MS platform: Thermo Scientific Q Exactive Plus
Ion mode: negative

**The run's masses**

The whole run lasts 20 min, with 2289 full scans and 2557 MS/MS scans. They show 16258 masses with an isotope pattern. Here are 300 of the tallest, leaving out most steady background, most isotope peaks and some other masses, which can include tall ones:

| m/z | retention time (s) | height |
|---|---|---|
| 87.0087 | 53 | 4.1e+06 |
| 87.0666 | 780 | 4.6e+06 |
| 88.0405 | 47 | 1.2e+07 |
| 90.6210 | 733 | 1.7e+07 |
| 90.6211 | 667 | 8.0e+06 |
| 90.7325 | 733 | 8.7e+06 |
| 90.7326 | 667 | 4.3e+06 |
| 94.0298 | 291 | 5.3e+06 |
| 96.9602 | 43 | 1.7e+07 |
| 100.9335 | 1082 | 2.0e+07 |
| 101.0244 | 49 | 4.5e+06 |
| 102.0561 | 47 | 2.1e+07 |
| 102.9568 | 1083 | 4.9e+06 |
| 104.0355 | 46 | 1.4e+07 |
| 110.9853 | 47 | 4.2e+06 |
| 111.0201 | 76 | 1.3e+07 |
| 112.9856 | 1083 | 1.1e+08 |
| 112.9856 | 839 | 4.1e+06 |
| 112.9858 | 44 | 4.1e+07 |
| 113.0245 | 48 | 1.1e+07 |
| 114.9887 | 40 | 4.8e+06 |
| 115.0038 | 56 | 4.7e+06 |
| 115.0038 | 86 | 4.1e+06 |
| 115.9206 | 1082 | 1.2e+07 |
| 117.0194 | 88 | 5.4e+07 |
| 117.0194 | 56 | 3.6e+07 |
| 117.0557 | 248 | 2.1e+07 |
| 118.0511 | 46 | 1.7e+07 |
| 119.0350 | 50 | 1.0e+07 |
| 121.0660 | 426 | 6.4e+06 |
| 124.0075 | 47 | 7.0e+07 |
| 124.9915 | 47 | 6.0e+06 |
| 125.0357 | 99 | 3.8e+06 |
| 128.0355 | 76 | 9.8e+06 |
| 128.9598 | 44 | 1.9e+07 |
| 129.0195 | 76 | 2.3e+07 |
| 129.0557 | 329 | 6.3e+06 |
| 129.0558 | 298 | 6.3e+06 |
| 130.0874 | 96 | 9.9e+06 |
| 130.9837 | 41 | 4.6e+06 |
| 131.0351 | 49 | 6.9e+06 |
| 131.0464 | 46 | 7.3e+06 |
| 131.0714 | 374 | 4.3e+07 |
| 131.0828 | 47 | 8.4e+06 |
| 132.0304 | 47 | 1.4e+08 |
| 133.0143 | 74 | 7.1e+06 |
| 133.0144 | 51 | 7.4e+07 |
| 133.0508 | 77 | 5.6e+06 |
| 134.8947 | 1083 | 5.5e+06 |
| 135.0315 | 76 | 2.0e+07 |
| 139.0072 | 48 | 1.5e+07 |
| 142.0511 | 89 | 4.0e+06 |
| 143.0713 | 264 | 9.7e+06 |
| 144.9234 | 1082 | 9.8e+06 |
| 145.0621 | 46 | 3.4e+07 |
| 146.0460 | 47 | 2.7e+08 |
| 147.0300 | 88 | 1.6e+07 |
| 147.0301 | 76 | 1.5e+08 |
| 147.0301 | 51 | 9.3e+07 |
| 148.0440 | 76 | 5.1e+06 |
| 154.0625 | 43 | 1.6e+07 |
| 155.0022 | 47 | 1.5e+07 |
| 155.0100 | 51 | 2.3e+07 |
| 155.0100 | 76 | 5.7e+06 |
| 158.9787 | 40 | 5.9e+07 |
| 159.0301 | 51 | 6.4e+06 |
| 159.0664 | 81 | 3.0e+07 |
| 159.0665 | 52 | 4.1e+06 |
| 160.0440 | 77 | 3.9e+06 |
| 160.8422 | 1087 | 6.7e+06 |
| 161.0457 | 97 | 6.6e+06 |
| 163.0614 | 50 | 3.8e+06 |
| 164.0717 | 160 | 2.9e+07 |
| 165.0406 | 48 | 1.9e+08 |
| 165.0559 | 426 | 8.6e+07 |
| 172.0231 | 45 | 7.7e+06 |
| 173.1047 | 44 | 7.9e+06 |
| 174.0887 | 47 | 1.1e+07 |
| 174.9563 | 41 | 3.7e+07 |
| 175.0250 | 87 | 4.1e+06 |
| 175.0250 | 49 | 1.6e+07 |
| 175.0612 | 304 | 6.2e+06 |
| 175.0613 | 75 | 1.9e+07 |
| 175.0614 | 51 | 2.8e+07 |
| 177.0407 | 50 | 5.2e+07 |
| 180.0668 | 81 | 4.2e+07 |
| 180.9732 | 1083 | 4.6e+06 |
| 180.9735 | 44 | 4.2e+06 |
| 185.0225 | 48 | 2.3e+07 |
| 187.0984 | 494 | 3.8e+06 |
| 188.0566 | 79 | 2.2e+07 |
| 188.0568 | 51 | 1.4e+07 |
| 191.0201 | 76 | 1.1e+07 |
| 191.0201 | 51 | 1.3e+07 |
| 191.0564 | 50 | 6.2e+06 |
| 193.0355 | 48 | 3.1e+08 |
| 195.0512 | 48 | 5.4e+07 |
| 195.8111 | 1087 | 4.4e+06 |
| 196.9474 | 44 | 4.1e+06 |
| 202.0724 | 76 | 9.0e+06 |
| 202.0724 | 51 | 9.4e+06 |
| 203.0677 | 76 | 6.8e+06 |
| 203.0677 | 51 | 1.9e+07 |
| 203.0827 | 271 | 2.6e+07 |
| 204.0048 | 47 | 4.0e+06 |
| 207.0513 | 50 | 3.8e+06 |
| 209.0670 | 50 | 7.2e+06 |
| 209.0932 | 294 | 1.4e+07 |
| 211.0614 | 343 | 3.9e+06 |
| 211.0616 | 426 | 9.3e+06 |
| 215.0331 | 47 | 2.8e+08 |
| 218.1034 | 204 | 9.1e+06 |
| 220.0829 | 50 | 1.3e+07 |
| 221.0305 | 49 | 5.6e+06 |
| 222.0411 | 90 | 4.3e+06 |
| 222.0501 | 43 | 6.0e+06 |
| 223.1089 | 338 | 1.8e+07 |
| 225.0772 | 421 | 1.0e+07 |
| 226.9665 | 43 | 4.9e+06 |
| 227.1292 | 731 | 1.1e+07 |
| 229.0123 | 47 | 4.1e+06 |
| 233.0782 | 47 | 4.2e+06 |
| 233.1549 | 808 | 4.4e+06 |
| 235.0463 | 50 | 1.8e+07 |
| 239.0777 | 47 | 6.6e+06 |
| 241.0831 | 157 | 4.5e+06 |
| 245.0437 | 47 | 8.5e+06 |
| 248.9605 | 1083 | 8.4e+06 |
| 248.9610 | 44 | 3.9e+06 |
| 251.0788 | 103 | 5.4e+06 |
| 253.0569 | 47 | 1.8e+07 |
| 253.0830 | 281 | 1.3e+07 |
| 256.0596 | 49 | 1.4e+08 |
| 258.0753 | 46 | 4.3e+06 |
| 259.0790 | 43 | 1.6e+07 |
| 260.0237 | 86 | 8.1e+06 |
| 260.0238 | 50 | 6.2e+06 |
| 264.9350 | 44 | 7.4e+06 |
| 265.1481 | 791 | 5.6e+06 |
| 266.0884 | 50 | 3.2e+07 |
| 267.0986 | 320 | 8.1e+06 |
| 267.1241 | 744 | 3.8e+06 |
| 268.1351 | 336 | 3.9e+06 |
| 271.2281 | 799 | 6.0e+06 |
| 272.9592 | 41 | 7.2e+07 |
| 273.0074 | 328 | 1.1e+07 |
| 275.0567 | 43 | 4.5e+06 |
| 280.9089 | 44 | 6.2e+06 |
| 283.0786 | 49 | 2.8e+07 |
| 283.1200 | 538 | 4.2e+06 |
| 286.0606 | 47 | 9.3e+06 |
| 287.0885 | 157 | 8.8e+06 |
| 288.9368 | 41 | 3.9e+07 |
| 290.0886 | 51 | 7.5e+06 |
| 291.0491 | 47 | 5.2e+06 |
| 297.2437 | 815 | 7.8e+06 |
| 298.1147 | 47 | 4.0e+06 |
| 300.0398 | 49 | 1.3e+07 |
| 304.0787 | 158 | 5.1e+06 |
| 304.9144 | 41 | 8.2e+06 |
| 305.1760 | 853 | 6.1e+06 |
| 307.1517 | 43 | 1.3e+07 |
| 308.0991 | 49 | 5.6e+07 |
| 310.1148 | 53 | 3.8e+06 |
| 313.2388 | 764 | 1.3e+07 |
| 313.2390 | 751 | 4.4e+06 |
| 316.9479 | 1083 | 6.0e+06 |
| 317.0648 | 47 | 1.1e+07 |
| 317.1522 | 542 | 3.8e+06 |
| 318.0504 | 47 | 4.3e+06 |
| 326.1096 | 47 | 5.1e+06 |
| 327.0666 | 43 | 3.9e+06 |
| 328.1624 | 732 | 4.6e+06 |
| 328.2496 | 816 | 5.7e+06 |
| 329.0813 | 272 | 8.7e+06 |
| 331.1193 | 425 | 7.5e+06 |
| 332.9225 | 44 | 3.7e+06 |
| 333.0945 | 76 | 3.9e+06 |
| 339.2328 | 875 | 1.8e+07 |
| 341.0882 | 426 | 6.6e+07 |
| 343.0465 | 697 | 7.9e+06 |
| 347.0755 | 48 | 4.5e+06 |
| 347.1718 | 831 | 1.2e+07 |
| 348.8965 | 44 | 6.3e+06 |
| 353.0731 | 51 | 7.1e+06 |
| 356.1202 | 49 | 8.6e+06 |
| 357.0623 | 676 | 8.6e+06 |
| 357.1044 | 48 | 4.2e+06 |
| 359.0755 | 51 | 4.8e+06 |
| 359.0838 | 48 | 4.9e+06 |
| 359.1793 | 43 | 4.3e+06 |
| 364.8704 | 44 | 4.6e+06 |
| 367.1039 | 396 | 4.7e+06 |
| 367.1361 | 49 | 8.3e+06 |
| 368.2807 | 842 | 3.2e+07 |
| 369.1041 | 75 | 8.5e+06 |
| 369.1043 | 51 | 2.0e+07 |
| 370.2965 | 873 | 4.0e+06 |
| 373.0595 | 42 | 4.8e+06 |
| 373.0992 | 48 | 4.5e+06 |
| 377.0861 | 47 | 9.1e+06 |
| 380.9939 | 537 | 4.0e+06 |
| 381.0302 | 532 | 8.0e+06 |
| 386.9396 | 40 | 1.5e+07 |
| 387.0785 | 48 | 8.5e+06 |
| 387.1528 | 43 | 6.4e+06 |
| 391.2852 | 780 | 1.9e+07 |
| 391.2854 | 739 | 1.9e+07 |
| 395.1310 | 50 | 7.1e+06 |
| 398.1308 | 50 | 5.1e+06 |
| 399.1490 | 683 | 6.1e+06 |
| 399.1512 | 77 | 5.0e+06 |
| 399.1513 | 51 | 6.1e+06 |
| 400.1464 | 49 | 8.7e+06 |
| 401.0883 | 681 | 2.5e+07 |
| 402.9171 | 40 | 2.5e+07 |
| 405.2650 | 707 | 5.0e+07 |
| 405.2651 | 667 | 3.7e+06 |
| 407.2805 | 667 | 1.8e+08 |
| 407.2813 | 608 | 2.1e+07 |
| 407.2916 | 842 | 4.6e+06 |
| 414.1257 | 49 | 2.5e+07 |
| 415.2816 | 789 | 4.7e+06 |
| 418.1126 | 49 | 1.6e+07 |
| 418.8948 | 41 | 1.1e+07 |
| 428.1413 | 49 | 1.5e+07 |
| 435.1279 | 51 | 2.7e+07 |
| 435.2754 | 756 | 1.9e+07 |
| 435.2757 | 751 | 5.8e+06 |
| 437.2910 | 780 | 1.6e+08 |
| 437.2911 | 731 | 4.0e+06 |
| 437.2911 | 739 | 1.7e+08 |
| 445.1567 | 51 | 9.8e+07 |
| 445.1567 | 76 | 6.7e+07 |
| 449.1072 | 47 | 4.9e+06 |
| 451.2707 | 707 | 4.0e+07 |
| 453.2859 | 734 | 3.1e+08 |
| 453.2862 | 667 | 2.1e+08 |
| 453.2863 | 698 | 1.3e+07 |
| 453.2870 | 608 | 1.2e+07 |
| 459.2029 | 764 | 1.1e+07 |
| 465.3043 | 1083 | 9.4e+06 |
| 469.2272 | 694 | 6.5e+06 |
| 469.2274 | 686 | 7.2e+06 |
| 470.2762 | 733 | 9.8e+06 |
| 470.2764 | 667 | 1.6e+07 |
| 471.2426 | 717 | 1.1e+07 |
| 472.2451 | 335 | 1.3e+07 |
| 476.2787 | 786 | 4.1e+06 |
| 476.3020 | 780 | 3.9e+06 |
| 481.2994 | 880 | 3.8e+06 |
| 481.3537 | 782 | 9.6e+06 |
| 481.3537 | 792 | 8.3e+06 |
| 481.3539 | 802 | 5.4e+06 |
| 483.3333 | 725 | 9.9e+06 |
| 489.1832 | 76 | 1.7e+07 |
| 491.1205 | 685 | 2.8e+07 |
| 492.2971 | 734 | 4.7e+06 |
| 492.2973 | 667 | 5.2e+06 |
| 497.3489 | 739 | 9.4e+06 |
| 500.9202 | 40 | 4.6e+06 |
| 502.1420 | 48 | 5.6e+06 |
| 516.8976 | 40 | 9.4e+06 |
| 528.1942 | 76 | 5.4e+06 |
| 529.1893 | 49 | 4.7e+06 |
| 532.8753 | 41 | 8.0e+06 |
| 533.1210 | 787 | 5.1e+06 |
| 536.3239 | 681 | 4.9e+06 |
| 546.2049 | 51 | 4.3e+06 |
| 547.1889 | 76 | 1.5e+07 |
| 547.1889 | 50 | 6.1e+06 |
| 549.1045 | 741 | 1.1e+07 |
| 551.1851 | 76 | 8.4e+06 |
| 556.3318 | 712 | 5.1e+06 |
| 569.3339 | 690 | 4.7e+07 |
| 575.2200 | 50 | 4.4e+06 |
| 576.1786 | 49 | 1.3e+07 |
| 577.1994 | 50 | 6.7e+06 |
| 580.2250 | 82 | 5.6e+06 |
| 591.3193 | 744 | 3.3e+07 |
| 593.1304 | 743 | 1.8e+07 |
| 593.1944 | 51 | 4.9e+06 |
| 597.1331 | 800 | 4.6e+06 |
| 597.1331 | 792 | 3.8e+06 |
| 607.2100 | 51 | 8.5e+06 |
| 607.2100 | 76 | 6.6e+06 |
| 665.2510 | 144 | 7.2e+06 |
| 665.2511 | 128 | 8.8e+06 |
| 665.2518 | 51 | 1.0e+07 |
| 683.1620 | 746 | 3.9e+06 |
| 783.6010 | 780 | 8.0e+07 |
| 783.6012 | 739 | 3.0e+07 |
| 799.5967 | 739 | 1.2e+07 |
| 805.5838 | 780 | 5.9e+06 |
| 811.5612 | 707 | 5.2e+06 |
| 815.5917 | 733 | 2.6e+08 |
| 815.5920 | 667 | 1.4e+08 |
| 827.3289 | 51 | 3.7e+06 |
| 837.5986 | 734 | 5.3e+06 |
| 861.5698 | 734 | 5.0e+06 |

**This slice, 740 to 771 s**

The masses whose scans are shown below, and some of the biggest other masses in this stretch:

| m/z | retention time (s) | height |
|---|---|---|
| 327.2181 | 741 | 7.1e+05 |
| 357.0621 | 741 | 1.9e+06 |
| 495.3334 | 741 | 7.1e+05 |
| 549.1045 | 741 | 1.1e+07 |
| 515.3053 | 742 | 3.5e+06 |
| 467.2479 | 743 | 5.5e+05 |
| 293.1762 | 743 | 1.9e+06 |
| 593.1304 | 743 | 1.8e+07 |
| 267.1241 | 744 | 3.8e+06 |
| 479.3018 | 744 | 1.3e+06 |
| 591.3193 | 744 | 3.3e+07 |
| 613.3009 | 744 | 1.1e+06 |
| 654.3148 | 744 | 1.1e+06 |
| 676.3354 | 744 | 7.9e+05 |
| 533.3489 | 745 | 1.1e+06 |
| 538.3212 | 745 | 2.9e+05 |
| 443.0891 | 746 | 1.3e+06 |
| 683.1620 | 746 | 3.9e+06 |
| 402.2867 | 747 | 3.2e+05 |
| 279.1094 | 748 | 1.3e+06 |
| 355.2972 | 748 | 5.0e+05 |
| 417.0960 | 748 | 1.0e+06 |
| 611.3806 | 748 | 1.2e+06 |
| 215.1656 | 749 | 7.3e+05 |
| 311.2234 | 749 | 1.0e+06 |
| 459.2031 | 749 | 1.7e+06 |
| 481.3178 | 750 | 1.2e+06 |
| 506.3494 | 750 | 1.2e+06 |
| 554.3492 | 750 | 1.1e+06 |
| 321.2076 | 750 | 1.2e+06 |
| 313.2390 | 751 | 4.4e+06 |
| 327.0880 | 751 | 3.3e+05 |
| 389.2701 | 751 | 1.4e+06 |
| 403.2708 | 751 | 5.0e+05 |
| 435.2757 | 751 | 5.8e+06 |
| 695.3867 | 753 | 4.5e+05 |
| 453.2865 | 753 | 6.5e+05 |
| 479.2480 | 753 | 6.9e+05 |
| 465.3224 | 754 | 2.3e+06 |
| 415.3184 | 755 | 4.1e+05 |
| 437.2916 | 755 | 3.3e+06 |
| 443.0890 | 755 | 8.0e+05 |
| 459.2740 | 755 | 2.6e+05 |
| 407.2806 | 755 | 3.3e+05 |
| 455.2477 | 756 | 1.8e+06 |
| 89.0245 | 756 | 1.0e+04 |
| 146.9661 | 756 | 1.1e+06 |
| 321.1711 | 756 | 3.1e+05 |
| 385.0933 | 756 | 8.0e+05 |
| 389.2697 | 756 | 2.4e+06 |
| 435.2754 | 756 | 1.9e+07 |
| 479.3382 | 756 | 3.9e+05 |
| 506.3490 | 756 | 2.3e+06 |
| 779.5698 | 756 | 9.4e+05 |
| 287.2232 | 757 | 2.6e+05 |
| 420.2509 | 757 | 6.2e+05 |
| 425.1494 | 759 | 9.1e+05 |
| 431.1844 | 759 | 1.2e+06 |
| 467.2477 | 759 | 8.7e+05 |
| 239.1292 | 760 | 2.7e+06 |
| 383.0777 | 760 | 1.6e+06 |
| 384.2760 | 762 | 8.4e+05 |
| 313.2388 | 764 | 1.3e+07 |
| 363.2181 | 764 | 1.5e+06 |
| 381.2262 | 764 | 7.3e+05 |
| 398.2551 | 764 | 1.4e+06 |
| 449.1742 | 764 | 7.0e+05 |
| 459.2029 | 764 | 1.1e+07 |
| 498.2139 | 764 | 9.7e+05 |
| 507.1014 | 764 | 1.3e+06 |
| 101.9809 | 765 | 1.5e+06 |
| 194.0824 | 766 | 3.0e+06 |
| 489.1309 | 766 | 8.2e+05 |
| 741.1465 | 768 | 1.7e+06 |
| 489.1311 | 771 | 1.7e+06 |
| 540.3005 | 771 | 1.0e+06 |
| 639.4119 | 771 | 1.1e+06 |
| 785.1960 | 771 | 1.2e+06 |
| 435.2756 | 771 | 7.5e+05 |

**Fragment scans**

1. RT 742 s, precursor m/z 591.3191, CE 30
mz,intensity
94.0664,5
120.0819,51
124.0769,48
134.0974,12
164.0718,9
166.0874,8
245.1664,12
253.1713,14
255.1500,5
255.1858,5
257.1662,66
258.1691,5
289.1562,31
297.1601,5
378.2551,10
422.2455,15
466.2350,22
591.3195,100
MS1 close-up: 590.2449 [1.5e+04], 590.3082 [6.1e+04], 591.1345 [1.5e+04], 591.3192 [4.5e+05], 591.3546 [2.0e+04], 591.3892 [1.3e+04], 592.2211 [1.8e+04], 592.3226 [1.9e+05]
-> Likely formula C33H44N4O6 ([M-H]-, ion C33H43N4O6-). Class: Tetrapyrroles and derivatives.
Peak formulas, by exact mass:
  94.0664: C6H8N-
  120.0819: C8H10N-
  124.0769: C7H10NO-
  134.0974: C9H12N-
  164.0718: C9H10NO2-
  166.0874: C9H12NO2-
  245.1664: C15H21N2O-
  253.1713: C17H21N2-
  255.1500: C16H19N2O-
  255.1858: C17H23N2-
  257.1662: C16H21N2O-
  289.1562: C16H21N2O3-
  297.1601: C18H21N2O2-
  378.2551: C24H32N3O-
  422.2455: C25H32N3O3-
  466.2350: C26H32N3O5-
  591.3195: C33H43N4O6- (precursor)
Chance of each structure for C33H44N4O6 [M-H]-:
  Urobilinogen, CCC1=C(C)C(Cc2[nH]c(Cc3[nH]c(CC4NC(=O)C(C)=C4CC)c(C)c3CCC(=O)O)c(CCC(=O)O)c2C)NC1=O 43%
  CCC1=C(C)C(Cc2[nH]c(Cc3[nH]c(CC4NC(=O)C(CC)=C4C)c(C)c3CCC(=O)O)c(CCC(=O)O)c2C)NC1=O 6%
  not listed 51%

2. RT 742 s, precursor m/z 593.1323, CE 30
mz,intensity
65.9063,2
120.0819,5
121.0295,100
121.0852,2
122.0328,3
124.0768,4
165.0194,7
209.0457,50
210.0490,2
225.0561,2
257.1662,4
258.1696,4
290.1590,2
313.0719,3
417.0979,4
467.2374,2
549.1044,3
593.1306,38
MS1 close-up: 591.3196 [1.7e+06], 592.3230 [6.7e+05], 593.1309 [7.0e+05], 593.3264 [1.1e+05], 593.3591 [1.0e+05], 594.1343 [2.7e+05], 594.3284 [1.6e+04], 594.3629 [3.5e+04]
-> Likely formula C30H26O13 ([M-H]-, ion C30H25O13-).
Peak formulas, by exact mass:
  121.0295: C7H5O2-
  165.0194: C8H5O4-
  209.0457: C10H9O5-
  593.1306: C30H25O13- (precursor)
Chance of each structure for C30H26O13 [M-H]-:
  O=C(O)c1ccc(C(=O)OCCOC(=O)c2ccc(C(=O)OCCOC(=O)c3ccc(C(=O)OCCO)cc3)cc2)cc1 29%
  not listed 71%

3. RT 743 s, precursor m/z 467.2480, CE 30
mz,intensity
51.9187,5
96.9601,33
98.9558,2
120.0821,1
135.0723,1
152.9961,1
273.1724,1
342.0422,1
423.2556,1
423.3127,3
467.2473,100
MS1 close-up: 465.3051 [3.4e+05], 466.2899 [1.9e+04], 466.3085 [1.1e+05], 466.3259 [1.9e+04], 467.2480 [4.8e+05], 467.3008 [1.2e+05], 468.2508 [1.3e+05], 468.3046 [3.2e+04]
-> Likely formula C25H40O6S ([M-H]-, ion C25H39O6S-).
Peak formulas, by exact mass:
  96.9601: HO4S-
  467.2473: C25H39O6S- (precursor)
Chance of each structure for C25H40O6S [M-H]-:
  halisulfate 9, CC1CCC2C(=CCCC2(C)C)C1(C)CCC(CCCC1=CC(=O)OC1)COS(=O)(=O)O 21%
  CC1CCC2C(=CCCC2(C)C)C1(C)CCC(CCCC1=CCOC1=O)COS(=O)(=O)O 4%
  not listed 75%

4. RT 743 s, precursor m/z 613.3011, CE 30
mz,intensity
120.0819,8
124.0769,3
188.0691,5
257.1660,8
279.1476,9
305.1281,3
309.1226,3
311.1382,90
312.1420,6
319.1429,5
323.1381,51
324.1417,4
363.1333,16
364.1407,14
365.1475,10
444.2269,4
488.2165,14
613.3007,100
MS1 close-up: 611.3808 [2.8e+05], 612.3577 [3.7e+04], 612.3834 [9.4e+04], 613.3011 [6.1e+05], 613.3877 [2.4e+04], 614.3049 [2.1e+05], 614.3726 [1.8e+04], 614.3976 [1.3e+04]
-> Elutes with scan 1, and the two masses fit one molecule, C33H44N4O6, as [M-H]- there and [M+Na-2H]- here. The ion is then C33H42N4NaO6-.
Peak formulas, by exact mass:
  120.0819: C8H10N-
  188.0691: C9H11NNaO2-
  257.1660: C16H21N2O-
  279.1476: C16H20N2NaO-
  311.1382: C16H20N2NaO3-
  319.1429: C18H20N2NaO2-
  323.1381: C17H20N2NaO3-
  363.1333: C19H20N2NaO4-
  364.1407: C19H21N2NaO4-•
  444.2269: C25H31N3NaO3-
  488.2165: C26H31N3NaO5-
  613.3007: C33H42N4NaO6- (precursor)

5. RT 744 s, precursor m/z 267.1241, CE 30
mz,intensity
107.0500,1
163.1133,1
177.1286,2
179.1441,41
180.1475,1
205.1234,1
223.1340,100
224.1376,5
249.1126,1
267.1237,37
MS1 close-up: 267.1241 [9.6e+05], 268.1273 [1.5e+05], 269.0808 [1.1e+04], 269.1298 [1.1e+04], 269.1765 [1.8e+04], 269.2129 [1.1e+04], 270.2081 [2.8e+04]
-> Likely formula C14H20O5 ([M-H]-, ion C14H19O5-).
Peak formulas, by exact mass:
  179.1441: C12H19O- (C2O4 lost)
  223.1340: C13H19O3- (CO2 lost)
  267.1237: C14H19O5- (precursor)
Chance of each structure for C14H20O5 [M-H]-:
  CCCCCc1oc(CCC(=O)O)c(C(=O)O)c1C 45%
  2-(2-carboxyethyl)-4,5-dipropylfuran-3-carboxylic acid, CCCc1oc(CCC(=O)O)c(C(=O)O)c1CCC 4%
  not listed 51%

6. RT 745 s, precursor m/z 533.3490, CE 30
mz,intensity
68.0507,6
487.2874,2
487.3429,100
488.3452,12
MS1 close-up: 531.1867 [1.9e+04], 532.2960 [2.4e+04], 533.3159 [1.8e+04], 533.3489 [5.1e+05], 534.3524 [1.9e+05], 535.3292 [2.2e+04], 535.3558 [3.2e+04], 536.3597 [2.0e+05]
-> The ion is C31H49O7-. Class: Prenol lipids.
Peak formulas, by exact mass:
  487.3429: C30H47O5- (CH2O2 lost)

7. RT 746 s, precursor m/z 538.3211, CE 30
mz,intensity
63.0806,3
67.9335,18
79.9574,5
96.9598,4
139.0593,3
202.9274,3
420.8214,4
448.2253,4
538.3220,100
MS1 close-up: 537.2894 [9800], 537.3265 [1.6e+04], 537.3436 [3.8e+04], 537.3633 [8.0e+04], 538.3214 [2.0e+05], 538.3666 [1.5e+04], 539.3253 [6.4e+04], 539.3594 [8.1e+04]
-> Ion formula probably C29H48NO6S-.

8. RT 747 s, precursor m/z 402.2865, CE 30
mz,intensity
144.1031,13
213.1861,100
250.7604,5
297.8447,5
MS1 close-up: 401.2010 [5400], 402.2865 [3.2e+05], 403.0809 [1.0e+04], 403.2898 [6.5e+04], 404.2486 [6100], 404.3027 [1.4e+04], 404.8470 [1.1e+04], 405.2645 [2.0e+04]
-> The ion is C21H40NO6-. Class: Fatty Acyls.
Peak formulas, by exact mass:
  144.1031: C7H14NO2-
  213.1861: C13H25O2-

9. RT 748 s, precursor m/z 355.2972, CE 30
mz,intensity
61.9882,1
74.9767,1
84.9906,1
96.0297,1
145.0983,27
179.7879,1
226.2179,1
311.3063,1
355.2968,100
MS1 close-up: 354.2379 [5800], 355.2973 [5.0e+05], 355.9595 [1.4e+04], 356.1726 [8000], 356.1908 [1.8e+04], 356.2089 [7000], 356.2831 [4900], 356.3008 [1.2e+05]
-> Likely formula C20H40N2O3 ([M-H]-, ion C20H39N2O3-). Class: Carboxylic acids and derivatives.
Peak formulas, by exact mass:
  145.0983: C6H13N2O2-
  226.2179: C14H28NO-
  311.3063: C19H39N2O- (CO2 lost)
  355.2968: C20H39N2O3- (precursor)
Chance of each structure for C20H40N2O3 [M-H]-:
  N6-myristoyl lysine, CCCCCCCCCCCCCC(=O)NCCCCC(N)C(=O)O 16%
  Lys-C14:0, CCCCCCCCCCCCCC(=O)NC(CCCCN)C(=O)O 9%
  not listed 75%

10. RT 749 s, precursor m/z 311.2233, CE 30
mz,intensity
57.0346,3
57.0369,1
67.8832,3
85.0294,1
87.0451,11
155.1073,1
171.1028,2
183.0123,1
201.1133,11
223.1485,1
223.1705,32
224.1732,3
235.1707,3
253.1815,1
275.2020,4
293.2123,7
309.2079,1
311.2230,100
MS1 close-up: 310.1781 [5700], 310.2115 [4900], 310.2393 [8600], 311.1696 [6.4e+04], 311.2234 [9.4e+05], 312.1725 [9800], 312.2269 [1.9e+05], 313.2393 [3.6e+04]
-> The ion is C18H31O4-. Class: Fatty Acyls.
Peak formulas, by exact mass:
  57.0346: C3H5O-
  87.0451: C4H7O2-
  171.1028: C9H15O3-
  201.1133: C10H17O4-
  223.1705: C14H23O2- (C4H8O2 lost)
  235.1707: C15H23O2- (C3H8O2 lost)
  275.2020: C18H27O2- (2 H2O lost)
  293.2123: C18H29O3- (H2O lost)
  311.2230: C18H31O4- (precursor)

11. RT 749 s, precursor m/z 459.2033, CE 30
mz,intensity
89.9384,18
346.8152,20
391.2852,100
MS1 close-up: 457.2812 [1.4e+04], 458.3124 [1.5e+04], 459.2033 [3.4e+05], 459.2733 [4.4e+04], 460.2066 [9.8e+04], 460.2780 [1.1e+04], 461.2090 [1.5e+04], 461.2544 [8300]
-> Ion formula probably C25H31O8-.

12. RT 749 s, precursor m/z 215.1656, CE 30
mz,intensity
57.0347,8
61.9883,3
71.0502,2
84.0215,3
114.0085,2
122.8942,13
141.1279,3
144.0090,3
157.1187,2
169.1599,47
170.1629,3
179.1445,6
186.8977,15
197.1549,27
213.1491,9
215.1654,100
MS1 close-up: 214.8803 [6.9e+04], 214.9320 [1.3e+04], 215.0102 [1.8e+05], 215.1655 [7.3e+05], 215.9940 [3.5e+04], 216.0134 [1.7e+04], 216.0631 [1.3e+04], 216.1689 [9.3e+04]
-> The ion is C12H23O3-.
Peak formulas, by exact mass:
  57.0347: C3H5O-
  71.0502: C4H7O-
  141.1279: C9H17O- (C3H6O2 lost)
  169.1599: C11H21O- (CH2O2 lost)
  179.1445: C12H19O- (2 H2O lost)
  197.1549: C12H21O2- (H2O lost)
  215.1654: C12H23O3- (precursor)

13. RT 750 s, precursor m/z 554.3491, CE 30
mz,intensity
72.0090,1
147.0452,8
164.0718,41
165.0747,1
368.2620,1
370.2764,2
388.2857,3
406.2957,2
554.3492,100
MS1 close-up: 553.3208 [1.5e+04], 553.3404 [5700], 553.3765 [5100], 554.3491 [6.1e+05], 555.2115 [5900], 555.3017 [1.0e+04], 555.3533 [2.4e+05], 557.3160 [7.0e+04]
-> [M-H]-, C33H49NO6, CC(CCC(=O)NC(Cc1ccccc1)C(=O)O)C1CCC2C3C(O)CC4CC(O)CCC4(C)C3CC(O)C12C, Phe-CA [level 2] The isomer Phe-gMCA (CC(CCC(=O)NC(Cc1ccccc1)C(=O)O)C1CCC2C3C(O)C(O)C4CC(O)CCC4(C)C3CCC12C) fits about as well.
Peak formulas, by exact mass:
  147.0452: C9H7O2-
  164.0718: C9H10NO2-
  370.2764: C24H36NO2-
  388.2857: C24H38NO3-
  406.2957: C24H40NO4-
  554.3492: C33H48NO6- (precursor)

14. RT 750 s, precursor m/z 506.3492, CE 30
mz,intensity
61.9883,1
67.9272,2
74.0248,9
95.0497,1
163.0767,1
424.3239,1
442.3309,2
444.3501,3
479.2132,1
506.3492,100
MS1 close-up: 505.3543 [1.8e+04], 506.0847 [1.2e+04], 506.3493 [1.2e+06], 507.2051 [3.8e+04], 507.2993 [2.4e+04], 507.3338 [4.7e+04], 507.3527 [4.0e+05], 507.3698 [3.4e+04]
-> Likely formula C29H49NO6 ([M-H]-, ion C29H48NO6-). Class: Steroids and steroid derivatives.
Peak formulas, by exact mass:
  74.0248: C2H4NO2-
  95.0497: C6H7O-
  163.0767: C10H11O2-
  424.3239: C28H42NO2-
  442.3309: C28H44NO3- (CH2O2 + H2O lost)
  444.3501: C28H46NO3- (CH2O3 lost)
  506.3492: C29H48NO6- (precursor)

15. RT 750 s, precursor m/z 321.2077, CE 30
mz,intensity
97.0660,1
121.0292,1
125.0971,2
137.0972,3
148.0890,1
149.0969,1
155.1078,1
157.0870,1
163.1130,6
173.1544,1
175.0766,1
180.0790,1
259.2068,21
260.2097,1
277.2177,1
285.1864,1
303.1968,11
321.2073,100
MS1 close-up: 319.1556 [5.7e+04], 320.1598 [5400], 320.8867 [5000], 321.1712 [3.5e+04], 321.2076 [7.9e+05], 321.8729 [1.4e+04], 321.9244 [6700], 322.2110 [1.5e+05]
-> Likely formula C19H30O4 ([M-H]-, ion C19H29O4-).
Peak formulas, by exact mass:
  121.0292: C7H5O2-
  125.0971: C8H13O-
  137.0972: C9H13O-
  155.1078: C9H15O2-
  163.1130: C11H15O-
  173.1544: C10H21O2-
  175.0766: C11H11O2-
  259.2068: C18H27O- (CH2O3 lost)
  277.2177: C18H29O2- (CO2 lost)
  303.1968: C19H27O3- (H2O lost)
  321.2073: C19H29O4- (precursor)

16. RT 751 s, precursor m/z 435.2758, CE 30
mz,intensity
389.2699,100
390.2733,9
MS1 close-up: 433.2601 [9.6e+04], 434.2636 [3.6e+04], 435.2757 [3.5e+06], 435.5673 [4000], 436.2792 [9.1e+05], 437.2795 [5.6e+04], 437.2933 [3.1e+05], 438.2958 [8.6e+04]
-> The ion is C25H39O6-. Class: Steroids and steroid derivatives.
Peak formulas, by exact mass:
  389.2699: C24H37O4- (CH2O2 lost)

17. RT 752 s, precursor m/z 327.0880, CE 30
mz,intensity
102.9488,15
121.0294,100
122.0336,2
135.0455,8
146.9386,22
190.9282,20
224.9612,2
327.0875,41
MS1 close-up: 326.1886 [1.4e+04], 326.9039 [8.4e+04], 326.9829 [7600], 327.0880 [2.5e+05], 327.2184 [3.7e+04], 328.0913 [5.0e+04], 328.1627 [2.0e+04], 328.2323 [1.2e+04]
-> The ion is C18H15O6-. May be an in-source fragment.
Peak formulas, by exact mass:
  121.0294: C7H5O2-
  135.0455: C8H7O2-
  327.0875: C18H15O6- (precursor)

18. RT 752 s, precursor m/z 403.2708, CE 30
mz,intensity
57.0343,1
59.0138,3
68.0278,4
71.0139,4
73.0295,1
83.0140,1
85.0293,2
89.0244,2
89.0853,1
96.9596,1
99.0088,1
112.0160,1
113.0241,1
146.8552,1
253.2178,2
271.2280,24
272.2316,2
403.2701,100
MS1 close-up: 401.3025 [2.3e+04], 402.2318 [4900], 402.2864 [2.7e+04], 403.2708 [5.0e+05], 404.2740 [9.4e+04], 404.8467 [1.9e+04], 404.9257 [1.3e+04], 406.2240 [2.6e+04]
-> Ion formula probably C21H39O7-.
Peak formulas, by exact mass:
  59.0138: C2H3O2-
  71.0139: C3H3O2-
  73.0295: C3H5O2-
  83.0140: C4H3O2-
  85.0293: C4H5O2-
  89.0244: C3H5O3-
  113.0241: C5H5O3-
  253.2178: C16H29O2-
  271.2280: C16H31O3-
  403.2701: C21H39O7- (precursor)

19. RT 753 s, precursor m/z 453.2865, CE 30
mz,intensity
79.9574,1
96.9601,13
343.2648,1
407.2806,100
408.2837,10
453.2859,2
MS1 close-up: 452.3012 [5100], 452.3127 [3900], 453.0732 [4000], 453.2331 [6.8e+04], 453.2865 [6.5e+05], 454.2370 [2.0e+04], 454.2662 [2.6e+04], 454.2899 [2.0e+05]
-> The ion is C25H41O7-. Class: Steroids and steroid derivatives.
Peak formulas, by exact mass:
  407.2806: C24H39O5- (CH2O2 lost)
  453.2859: C25H41O7- (precursor)

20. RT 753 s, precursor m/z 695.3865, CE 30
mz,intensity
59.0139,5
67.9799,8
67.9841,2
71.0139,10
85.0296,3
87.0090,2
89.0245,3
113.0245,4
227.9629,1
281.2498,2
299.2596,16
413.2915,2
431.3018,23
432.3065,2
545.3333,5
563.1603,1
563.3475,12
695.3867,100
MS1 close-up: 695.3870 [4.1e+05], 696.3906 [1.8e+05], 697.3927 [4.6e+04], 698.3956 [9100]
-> Ion formula probably C33H59O15-.
Peak formulas, by exact mass:
  59.0139: C2H3O2-
  71.0139: C3H3O2-
  85.0296: C4H5O2-
  87.0090: C3H3O3-
  89.0245: C3H5O3-
  113.0245: C5H5O3-
  281.2498: C18H33O2-
  299.2596: C18H35O3-
  413.2915: C23H41O6-
  431.3018: C23H43O7-
  545.3333: C28H49O10-
  695.3867: C33H59O15- (precursor)
Chance of each structure:
  C=CC(=O)OC(C)COCC(COC(C)(C)C(CCCC(=O)O)(C(=O)O)C(C)(C)OCC(COCC(C)O)OCC(C)O)OCC(C)O as [M-H]- 25%
  CCOC(=O)CCCCCCCC=CCCCCCCC(C)OC1OC(CO)C(O)C(O)C1OC1OC(CO)C(O)C(O)C1O as [M+HCOO]- 8%
  not listed 67%

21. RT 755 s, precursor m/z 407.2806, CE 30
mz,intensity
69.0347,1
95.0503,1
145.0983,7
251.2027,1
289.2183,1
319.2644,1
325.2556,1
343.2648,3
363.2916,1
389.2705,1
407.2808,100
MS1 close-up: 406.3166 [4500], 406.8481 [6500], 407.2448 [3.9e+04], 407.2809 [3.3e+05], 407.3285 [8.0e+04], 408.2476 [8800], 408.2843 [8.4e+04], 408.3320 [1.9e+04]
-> The ion is C24H39O5-.

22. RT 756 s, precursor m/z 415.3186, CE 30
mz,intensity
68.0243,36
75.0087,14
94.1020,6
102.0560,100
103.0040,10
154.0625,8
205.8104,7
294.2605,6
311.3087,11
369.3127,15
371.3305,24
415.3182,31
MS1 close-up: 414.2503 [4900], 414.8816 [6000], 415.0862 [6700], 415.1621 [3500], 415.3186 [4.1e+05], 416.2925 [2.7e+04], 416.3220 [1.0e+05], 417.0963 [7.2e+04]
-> Ion formula probably C22H43N2O5-. Another ion of the same compound would help confirm this.
Peak formulas, by exact mass:
  75.0087: C2H3O3-
  102.0560: C4H8NO2-
  103.0040: C3H3O4-
  369.3127: C21H41N2O3- (CH2O2 lost)
  415.3182: C22H43N2O5- (precursor)

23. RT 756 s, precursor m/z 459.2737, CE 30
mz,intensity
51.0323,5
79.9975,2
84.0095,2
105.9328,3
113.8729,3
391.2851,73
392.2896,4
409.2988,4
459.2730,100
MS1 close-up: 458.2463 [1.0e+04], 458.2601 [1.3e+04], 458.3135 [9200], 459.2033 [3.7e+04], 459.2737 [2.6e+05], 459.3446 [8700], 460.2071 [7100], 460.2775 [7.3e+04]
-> The ion is C25H40NaO6-. Another ion of the same compound would help confirm this.
Peak formulas, by exact mass:
  391.2851: C24H39O4- (CHNaO2 lost)
  459.2730: C25H40NaO6- (precursor)

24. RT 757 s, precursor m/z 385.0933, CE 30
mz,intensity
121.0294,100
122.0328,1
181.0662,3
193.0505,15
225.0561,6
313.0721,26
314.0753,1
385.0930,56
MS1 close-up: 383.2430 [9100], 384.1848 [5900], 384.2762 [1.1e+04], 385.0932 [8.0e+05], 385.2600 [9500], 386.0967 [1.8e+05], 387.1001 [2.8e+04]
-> Likely formula C20H18O8 ([M-H]-, ion C20H17O8-).
Peak formulas, by exact mass:
  121.0294: C7H5O2-
  193.0505: C10H9O4-
  225.0561: C14H9O3-
  313.0721: C17H13O6- (C3H4O2 lost)
  385.0930: C20H17O8- (precursor)

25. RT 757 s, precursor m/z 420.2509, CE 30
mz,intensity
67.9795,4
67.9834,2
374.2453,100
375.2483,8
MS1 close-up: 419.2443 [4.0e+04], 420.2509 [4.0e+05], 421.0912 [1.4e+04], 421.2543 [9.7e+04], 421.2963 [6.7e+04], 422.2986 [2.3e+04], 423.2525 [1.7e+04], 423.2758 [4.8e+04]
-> Ion formula probably C22H34N3O5-.
Peak formulas, by exact mass:
  374.2453: C21H32N3O3- (CH2O2 lost)

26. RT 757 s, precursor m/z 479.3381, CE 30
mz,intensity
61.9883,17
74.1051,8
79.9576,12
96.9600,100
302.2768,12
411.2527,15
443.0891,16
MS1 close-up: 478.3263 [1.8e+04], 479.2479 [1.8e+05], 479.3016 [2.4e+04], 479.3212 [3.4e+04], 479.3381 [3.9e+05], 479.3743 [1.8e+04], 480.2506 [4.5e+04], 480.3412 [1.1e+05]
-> Ion formula probably C28H47O6-. This scan alone may not settle the call.

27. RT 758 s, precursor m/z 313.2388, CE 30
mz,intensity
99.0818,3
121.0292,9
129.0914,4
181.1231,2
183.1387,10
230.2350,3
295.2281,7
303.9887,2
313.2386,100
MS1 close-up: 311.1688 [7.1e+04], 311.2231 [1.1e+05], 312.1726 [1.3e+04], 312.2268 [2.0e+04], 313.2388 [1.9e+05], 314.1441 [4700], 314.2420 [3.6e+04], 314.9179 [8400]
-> A weak lead: FA 18:1;O2, C18H34O4, [M-H]-.
Peak formulas, by exact mass:
  99.0818: C6H11O-
  121.0292: C7H5O2-
  129.0914: C7H13O2-
  181.1231: C11H17O2-
  183.1387: C11H19O2-
  295.2281: C18H31O3- (H2O lost)
  313.2386: C18H33O4- (precursor)

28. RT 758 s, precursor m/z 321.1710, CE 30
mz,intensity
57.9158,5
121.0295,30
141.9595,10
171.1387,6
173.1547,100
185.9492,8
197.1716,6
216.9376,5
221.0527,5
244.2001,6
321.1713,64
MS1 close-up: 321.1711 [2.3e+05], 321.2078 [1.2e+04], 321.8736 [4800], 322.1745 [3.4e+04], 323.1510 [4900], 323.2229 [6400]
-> Likely formula C18H26O5 ([M-H]-, ion C18H25O5-).
Peak formulas, by exact mass:
  121.0295: C7H5O2-
  171.1387: C10H19O2-
  173.1547: C10H21O2-
  321.1713: C18H25O5- (precursor)
Chance of each structure for C18H26O5 [M-H]-:
  2-(9-hydroxydecoxycarbonyl)benzoic acid, CC(O)CCCCCCCCOC(=O)c1ccccc1C(=O)O 20%
  6-Hydroxy Monopropylheptylphthalate, CCCC(CCCC(C)O)COC(=O)c1ccccc1C(=O)O 12%
  2-decylperoxycarbonylbenzoic acid, CCCCCCCCCCOOC(=O)c1ccccc1C(=O)O 9%
  2-(1-hydroxy-8-methylnonoxy)carbonylbenzoic acid, CC(C)CCCCCCC(O)OC(=O)c1ccccc1C(=O)O 7%
  not listed 52%

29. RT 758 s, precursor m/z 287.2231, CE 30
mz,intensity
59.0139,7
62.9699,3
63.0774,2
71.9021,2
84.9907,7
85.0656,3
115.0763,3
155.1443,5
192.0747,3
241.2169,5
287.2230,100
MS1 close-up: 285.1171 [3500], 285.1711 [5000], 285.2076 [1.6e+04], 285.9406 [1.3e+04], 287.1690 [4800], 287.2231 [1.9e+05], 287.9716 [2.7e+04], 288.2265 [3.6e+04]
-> The ion is C16H31O4-.
Peak formulas, by exact mass:
  59.0139: C2H3O2-
  85.0656: C5H9O-
  115.0763: C6H11O2-
  155.1443: C10H19O-
  241.2169: C15H29O2- (CH2O2 lost)
  287.2230: C16H31O4- (precursor)

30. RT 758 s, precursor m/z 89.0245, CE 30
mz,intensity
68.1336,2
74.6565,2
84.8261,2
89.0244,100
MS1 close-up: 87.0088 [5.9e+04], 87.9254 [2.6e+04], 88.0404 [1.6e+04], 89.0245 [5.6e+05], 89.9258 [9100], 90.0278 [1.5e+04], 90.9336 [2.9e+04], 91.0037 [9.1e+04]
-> The ion is C3H5O3-. This scan alone may not settle the call.

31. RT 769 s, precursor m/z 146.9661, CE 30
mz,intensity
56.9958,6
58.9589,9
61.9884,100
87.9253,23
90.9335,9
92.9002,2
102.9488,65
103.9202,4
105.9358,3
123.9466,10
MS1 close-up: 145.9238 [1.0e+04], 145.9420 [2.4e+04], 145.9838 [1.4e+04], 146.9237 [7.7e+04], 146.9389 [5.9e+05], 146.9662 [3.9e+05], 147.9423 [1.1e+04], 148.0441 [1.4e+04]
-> Reads as inorganic or metal-containing ion. The spectrum may be mixed.

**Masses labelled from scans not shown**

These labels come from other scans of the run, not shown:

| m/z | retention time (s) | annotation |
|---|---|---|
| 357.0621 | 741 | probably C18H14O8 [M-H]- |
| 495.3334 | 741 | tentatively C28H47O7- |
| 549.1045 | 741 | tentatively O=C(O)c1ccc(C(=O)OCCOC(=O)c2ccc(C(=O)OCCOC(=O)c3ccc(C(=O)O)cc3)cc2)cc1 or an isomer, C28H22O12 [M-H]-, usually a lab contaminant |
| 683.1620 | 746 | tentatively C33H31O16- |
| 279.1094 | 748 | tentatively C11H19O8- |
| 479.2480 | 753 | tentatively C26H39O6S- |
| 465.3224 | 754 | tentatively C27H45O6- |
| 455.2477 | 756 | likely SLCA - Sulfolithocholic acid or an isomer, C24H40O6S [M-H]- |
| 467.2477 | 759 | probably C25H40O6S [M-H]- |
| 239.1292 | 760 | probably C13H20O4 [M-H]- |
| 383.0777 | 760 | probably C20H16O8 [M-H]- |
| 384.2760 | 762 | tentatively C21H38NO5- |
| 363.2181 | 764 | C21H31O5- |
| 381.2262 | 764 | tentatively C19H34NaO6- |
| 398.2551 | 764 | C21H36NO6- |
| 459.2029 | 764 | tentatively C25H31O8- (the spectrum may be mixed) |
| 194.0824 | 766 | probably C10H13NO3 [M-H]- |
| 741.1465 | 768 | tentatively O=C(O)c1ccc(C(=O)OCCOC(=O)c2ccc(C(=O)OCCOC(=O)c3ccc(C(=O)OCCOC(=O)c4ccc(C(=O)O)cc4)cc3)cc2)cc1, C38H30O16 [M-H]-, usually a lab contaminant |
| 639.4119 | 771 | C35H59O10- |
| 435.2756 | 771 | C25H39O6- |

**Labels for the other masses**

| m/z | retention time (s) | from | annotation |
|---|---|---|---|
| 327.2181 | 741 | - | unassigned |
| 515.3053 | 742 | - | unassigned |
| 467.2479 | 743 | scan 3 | probably C25H40O6S [M-H]- |
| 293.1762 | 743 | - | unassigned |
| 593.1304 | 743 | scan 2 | probably C30H26O13 [M-H]- |
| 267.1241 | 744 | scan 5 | probably C14H20O5 [M-H]- |
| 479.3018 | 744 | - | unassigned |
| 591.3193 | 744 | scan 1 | probably C33H44N4O6 [M-H]- |
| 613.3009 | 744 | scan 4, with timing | probably [M+Na-2H]- of the molecule that gives 591.3193 (C33H44N4O6) |
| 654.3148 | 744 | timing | probably [M+NO3]- of the molecule that gives 591.3193 (C33H44N4O6) |
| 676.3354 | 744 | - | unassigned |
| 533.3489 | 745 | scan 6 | C31H49O7- |
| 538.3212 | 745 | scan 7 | tentatively C29H48NO6S- |
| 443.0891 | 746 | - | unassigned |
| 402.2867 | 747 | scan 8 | C21H40NO6- |
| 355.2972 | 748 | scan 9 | probably C20H40N2O3 [M-H]- |
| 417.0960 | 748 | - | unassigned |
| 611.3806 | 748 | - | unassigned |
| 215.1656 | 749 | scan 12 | C12H23O3- |
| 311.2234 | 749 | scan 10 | C18H31O4- |
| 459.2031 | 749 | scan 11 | tentatively C25H31O8- |
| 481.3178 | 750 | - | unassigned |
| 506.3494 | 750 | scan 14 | probably C29H49NO6 [M-H]- |
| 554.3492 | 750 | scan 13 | putatively Phe-CA or an isomer, C33H49NO6 [M-H]- |
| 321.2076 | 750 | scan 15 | probably C19H30O4 [M-H]- |
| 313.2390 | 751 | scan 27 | tentatively FA 18:1;O2, C18H34O4 [M-H]- |
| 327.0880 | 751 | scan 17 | C18H15O6- |
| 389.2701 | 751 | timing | probably an in-source fragment of the molecule that gives 435.2757 (C25H39O6-) |
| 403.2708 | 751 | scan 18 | tentatively C21H39O7- |
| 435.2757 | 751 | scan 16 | C25H39O6- |
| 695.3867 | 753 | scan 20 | tentatively C33H59O15- |
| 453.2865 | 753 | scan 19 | C25H41O7- |
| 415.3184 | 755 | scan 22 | tentatively C22H43N2O5- |
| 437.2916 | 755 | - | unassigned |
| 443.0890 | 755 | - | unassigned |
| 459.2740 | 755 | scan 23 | probably C25H40NaO6- |
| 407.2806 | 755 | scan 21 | probably C24H39O5- |
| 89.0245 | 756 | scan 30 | probably C3H5O3- |
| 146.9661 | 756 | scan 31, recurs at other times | probably an inorganic or metal-containing ion (perhaps background, or a peak's tail) |
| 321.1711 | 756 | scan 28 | probably C18H26O5 [M-H]- |
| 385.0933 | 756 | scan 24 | probably C20H18O8 [M-H]- |
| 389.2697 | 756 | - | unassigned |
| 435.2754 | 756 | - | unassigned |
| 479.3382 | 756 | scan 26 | tentatively C28H47O6- |
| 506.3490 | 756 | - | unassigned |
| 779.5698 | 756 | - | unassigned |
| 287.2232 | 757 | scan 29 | C16H31O4- |
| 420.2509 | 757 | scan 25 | tentatively C22H34N3O5- |
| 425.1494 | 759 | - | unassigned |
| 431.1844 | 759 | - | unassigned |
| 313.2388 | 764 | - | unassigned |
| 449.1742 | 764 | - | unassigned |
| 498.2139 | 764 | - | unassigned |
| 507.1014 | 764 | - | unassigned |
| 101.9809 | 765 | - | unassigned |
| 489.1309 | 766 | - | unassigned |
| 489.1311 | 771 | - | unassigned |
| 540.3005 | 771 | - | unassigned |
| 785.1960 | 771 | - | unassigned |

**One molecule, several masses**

- At 744 s, 3 masses probably come from one molecule, C33H44N4O6: 591.3193 [M-H]-, 654.3148 [M+NO3]- and 613.3009 [M+Na-2H]-.